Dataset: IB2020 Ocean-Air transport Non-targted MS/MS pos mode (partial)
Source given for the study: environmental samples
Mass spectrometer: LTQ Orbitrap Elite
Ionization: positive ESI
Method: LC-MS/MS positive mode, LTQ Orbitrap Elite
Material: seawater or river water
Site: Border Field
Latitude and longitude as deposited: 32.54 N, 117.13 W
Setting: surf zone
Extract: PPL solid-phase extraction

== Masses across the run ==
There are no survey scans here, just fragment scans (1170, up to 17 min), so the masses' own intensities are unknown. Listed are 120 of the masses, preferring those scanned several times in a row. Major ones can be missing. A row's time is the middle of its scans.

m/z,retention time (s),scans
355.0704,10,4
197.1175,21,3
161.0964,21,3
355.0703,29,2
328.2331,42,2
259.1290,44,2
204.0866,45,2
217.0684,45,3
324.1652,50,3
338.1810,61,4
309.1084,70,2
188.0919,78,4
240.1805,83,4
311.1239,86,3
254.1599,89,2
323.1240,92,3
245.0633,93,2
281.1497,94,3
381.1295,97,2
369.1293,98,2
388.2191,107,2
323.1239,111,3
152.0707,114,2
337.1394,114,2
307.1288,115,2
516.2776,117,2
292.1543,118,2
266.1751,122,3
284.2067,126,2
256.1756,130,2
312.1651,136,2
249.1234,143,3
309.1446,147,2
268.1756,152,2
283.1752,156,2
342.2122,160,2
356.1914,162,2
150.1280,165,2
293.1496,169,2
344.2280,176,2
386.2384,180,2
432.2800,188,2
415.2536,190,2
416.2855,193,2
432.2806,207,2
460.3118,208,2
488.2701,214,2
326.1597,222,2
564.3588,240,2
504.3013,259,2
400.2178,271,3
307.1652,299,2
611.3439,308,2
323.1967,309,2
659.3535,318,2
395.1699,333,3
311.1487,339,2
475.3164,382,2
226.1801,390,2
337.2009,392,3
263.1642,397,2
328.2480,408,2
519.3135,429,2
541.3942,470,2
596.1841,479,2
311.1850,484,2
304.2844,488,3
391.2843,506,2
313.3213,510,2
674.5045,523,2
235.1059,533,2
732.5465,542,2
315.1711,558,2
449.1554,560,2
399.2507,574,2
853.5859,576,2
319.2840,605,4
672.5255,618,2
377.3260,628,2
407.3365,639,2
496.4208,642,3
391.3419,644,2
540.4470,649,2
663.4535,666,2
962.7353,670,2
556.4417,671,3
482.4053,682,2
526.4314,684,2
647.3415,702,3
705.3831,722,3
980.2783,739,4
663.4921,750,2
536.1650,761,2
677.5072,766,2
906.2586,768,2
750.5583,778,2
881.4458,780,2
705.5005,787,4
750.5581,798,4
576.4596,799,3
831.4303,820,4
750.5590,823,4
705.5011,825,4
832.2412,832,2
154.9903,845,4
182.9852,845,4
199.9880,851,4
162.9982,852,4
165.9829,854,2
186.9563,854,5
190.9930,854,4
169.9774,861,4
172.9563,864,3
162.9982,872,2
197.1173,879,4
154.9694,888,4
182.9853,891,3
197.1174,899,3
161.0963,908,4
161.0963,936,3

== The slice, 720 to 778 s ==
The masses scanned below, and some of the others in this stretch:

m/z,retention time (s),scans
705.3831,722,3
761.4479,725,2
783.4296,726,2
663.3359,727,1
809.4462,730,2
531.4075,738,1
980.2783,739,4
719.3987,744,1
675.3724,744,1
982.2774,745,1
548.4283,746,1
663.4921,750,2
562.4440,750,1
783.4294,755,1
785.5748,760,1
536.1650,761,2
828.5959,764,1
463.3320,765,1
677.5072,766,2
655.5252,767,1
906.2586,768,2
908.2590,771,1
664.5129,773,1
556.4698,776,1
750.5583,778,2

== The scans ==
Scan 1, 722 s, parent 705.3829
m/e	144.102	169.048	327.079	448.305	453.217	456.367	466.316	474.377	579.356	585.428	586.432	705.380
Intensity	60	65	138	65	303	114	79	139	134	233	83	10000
Best ion formula, uncertain: C36H58NaO12+. A better scan would help confirm this.

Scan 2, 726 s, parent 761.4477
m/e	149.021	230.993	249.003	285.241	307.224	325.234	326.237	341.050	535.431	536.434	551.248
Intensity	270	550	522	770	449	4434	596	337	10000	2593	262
A weak lead: SQDG 28:0, C37H70O12S, [M+Na]+. Confidence 0.69.
Assigned peaks: m/z 325.234 C17H34NaO4+; m/z 307.224 C17H32NaO3+; m/z 285.241 C17H33O3+

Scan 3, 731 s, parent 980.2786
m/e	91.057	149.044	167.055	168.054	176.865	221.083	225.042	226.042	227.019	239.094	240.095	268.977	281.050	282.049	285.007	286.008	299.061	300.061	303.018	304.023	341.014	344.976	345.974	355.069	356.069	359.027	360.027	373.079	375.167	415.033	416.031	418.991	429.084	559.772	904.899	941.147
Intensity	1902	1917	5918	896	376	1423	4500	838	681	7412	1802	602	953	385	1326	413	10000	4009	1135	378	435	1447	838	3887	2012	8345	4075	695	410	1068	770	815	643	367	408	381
Likely siloxane background ion. Confidence 0.95.

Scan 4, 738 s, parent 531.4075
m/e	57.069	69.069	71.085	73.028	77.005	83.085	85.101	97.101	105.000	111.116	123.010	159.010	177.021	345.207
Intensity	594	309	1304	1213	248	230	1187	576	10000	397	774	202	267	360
Level 3: C30H58O5S | [M+H]+ | OC(CCCCC)CCCCCCOC(=O)CCSCCC(=O)OCCCCCCCCCCCC or isomer Branching and double-bond position are not determined by this spectrum.
Assigned peaks: m/z 177.021 C6H9O4S+; m/z 159.010 C6H7O3S+; m/z 123.010 C3H7O3S+; m/z 111.116 C8H15+; m/z 105.000 C3H5O2S+; m/z 97.101 C7H13+; m/z 85.101 C6H13+; m/z 83.085 C6H11+; m/z 77.005 C2H5OS+; m/z 73.028 C3H5O2+; m/z 71.085 C5H11+

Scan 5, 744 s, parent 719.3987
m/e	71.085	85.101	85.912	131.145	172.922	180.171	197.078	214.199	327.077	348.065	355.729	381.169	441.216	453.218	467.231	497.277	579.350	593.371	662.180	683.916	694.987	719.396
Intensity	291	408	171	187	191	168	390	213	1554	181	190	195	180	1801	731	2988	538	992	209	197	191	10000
Fragments with one fitting formula: 85.101 C6H13+, 71.085 C5H11+. No formula scored well. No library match.

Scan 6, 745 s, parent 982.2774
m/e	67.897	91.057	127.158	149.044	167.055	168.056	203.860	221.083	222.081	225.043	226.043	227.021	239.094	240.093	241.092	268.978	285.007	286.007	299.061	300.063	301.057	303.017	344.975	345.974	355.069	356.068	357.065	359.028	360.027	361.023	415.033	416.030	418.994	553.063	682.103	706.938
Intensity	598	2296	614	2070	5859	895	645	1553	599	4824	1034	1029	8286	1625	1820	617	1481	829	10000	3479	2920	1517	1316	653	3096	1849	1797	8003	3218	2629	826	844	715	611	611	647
Likely siloxane background ion. Confidence 0.95.

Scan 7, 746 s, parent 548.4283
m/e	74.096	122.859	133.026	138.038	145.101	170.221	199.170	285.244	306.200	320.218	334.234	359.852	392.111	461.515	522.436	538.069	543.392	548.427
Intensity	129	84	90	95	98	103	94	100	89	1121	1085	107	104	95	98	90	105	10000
Ion C31H59NNaO5+, likely [M+Na]+ of C31H59NO5; structure open. A better scan would help confirm this. Confidence 0.82.
Possible structures for C31H59NO5 [M+Na]+ (probability): 2-(8-tetradecanoyloxypentadecanoylamino)acetic acid, CCCCCCCCCCCCCC(=O)OC(CCCCCCC)CCCCCCC(=O)NCC(=O)O: 8%; 2-(8-tridecanoyloxyhexadecanoylamino)acetic acid, CCCCCCCCCCCCC(=O)OC(CCCCCCCC)CCCCCCC(=O)NCC(=O)O: 7%; CCCCCCCCCCCCCC(CC(=O)NCC(=O)O)OC(=O)CCCCCCCCCCCC (in silico): 5%; something else: 80%
Assigned peaks: m/z 548.427 C31H59NNaO5+ (precursor); m/z 334.234 C18H33NNaO3+; m/z 320.218 C17H31NNaO3+; m/z 199.170 C12H23O2+; m/z 145.101 C11H13+; m/z 133.026 C6H6NaO2+; m/z 74.096 C4H12N+

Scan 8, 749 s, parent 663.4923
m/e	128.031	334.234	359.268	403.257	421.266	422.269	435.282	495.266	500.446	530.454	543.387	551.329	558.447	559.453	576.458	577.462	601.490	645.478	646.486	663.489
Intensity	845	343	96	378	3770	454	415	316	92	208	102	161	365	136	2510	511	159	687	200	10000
Tentatively Topostin D (D640), CCCCCCCCCCCCCC(CC(=O)NCC(=O)NC(CO)C(=O)O)OC(=O)CCCCCCCCCCCC(C)C or a related isomer (C36H68N2O7, [M+Na]+). Confidence 0.52.
Assigned peaks: m/z 663.489 C36H68N2NaO7+ (precursor); m/z 645.478 C36H66N2NaO6+ loss of H2O; m/z 601.490 C35H66N2NaO4+ loss of CH2O3; m/z 576.458 C33H63NNaO5+ loss of C3H5NO2; m/z 558.447 C33H61NNaO4+ loss of C3H7NO3; m/z 435.282 C22H40N2NaO5+; m/z 421.266 C21H38N2NaO5+; m/z 403.257 C21H36N2NaO4+; m/z 334.234 C18H33NNaO3+; m/z 128.031 C3H7NNaO3+

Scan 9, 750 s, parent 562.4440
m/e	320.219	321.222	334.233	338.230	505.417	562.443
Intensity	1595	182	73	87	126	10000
Ion C32H61NNaO5+, likely [M+Na]+ of C32H61NO5; structure open. Confidence 0.99. Class: Carboxylic acids and derivatives.
Assigned peaks: m/z 562.443 C32H61NNaO5+ (precursor); m/z 338.230 C17H33NNaO4+; m/z 334.233 C18H33NNaO3+; m/z 320.219 C17H31NNaO3+

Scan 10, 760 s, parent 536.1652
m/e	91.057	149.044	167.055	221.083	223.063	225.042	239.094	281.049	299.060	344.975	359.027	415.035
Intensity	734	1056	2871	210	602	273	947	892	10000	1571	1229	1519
Likely siloxane background ion. Confidence 0.95.

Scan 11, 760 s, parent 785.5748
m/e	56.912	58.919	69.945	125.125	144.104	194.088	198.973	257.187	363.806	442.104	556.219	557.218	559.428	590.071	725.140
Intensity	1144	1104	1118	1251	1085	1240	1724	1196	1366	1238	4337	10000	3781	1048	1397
Best ion formula, uncertain: C42H82NaO11+. This ion alone may not settle the call.

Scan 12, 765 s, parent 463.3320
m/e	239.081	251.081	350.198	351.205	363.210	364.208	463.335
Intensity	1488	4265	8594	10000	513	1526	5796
Candidate ion formulas, none certain: C30H43N2O2+ 0.83. The first would be C30H42N2O2 as [M+H]+. Assuming C30H43N2O2+: assigned product ions: 351.205 C22H27N2O2+, 251.081 C15H11N2O2+, 239.081 C14H11N2O2+. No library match.

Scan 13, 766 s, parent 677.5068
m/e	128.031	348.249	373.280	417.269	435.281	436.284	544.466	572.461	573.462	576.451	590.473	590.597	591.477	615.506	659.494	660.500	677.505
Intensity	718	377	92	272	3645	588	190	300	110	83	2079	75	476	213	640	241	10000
Ion C37H70N2NaO7+, likely [M+Na]+ of C37H70N2O7; structure open. Confidence 0.99.
Possible structures for C37H70N2O7 [M+Na]+ (probability): CC(C)CCCCCCCCCCCC(=O)OC(CCCCCCCCCCCC(C)C)CC(=O)NCC(=O)NC(CO)C(=O)O: 48%; NAGlySer 15:0/17:0, CCCCCCCCCCCCCCC(=O)OC(CCCCCCCC)CCCCCCCC(=O)NCC(=O)NC(CO)C(=O)O: 7%; CCCC(C)CCCCCCCCCC(CC(=O)NCC(=O)NC(CO)C(=O)O)OC(=O)CCCCCCCCCCCC(C)C: 5%; something else: 40%
Assigned peaks: m/z 677.505 C37H70N2NaO7+ (precursor); m/z 659.494 C37H68N2NaO6+ loss of H2O; m/z 615.506 C36H68N2NaO4+ loss of CH2O3; m/z 590.473 C34H65NNaO5+ loss of C3H5NO2; m/z 572.461 C34H63NNaO4+ loss of C3H7NO3; m/z 435.281 C22H40N2NaO5+; m/z 348.249 C19H35NNaO3+; m/z 128.031 C3H7NNaO3+

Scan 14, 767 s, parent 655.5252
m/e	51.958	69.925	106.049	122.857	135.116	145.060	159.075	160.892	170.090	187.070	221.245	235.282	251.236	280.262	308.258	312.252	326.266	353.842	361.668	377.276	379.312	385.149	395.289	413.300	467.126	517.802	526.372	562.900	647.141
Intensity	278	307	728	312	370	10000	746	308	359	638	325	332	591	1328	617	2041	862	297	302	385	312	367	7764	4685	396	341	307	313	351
Comes out with scan 13, and the two masses fit one molecule, C37H70N2O7, as [M+Na]+ there and [M+H]+ here. That would make the ion C37H71N2O7+.
Assigned peaks: m/z 413.300 C22H41N2O5+; m/z 395.289 C22H39N2O4+; m/z 312.252 C18H34NO3+; m/z 308.258 C19H34NO2+; m/z 280.262 C18H34NO+; m/z 251.236 C17H31O+; m/z 187.070 C7H11N2O4+; m/z 159.075 C6H11N2O3+; m/z 145.060 C5H9N2O3+; m/z 106.049 C3H8NO3+

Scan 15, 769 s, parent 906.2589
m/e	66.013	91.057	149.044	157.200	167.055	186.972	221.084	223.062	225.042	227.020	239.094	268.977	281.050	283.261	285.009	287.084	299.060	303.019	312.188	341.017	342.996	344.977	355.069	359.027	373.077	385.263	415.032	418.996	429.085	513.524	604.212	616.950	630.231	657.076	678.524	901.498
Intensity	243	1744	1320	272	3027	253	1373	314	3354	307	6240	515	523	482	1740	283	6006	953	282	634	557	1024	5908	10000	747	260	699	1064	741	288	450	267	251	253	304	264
Likely siloxane background ion. Confidence 0.95.

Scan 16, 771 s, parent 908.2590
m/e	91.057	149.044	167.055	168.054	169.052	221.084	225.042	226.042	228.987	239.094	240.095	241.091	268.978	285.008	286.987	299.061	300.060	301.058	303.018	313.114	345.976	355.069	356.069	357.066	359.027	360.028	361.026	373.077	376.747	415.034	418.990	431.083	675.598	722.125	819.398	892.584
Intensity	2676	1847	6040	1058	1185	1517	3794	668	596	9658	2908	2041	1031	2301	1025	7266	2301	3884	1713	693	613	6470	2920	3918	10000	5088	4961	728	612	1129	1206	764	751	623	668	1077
Likely siloxane background ion. Confidence 0.95.

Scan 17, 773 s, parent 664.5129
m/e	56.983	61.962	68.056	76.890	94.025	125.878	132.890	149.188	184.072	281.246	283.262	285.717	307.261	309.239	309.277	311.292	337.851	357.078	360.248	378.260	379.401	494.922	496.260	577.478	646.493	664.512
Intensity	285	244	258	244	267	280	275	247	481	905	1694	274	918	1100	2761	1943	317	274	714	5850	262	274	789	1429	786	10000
Ion C37H71NNaO7+, likely [M+Na]+ of C37H71NO7; structure open. A better scan would help confirm this. Confidence 0.88.
Possible structures for C37H71NO7 [M+Na]+ (probability): CC(C)CCCCCCCCCCCC(O)CC(=O)OC(CCCCCCCCCCCC(C)C)CC(=O)NC(CO)C(=O)O (in silico): 13%; something else: 87%
Assigned peaks: m/z 664.512 C37H71NNaO7+ (precursor); m/z 577.478 C34H66NaO5+ loss of C3H5NO2; m/z 378.260 C20H37NNaO4+; m/z 311.292 C20H39O2+; m/z 309.277 C20H37O2+; m/z 309.239 C17H34NaO3+; m/z 307.261 C20H35O2+; m/z 283.262 C18H35O2+; m/z 281.246 C18H33O2+; m/z 94.025 C3H5NNaO+

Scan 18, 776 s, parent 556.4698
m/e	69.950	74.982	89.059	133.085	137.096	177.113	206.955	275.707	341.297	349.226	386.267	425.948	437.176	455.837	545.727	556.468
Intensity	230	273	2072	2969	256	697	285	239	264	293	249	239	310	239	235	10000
Fragments with one fitting formula: 137.096 C9H13O+, 133.085 C6H13O3+, 89.059 C4H9O2+. Commonly read as 133.085 (polyethylene glycol unit), 89.059 (polyethylene glycol unit), though other structures fit. No formula scored well. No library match.

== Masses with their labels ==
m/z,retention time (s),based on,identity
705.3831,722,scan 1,tentatively C36H58NaO12+
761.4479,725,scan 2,"tentatively SQDG 28:0, C37H70O12S [M+Na]+"
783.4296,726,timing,probably [M+2Na-H]+ of the molecule that gives 761.4479 (tentatively SQDG 28:0)
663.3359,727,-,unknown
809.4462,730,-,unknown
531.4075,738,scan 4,"tentatively CCCCCCCCCCCCOC(=O)CCSCCC(=O)OCCCCCCC(O)CCCCC or an isomer, C30H58O5S [M+H]+, usually a lab contaminant"
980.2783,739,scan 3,probably a siloxane background ion
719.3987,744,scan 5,unknown
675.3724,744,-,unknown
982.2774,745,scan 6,probably a siloxane background ion
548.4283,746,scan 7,probably C31H59NO5 [M+Na]+
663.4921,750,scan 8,"tentatively Topostin D (D640) or an isomer, C36H68N2O7 [M+Na]+"
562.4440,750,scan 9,probably C32H61NO5 [M+Na]+
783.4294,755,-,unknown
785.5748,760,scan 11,tentatively C42H82NaO11+
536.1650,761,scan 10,probably a siloxane background ion
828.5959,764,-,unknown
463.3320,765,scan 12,unknown
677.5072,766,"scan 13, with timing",probably [M+Na]+ of the molecule that gives 655.5252 (C37H70N2O7)
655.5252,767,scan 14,probably C37H70N2O7 [M+H]+
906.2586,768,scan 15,probably a siloxane background ion
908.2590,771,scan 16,probably a siloxane background ion
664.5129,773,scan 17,probably C37H71NO7 [M+Na]+
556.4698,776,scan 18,unknown
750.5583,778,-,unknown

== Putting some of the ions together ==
- At 725 s, 2 masses probably come from one molecule, tentatively SQDG 28:0 (C37H70O12S): 761.4479 [M+Na]+ and 783.4296 [M+2Na-H]+.
- At 767 s, 2 masses probably come from one molecule, C37H70N2O7: 655.5252 [M+H]+ and 677.5072 [M+Na]+.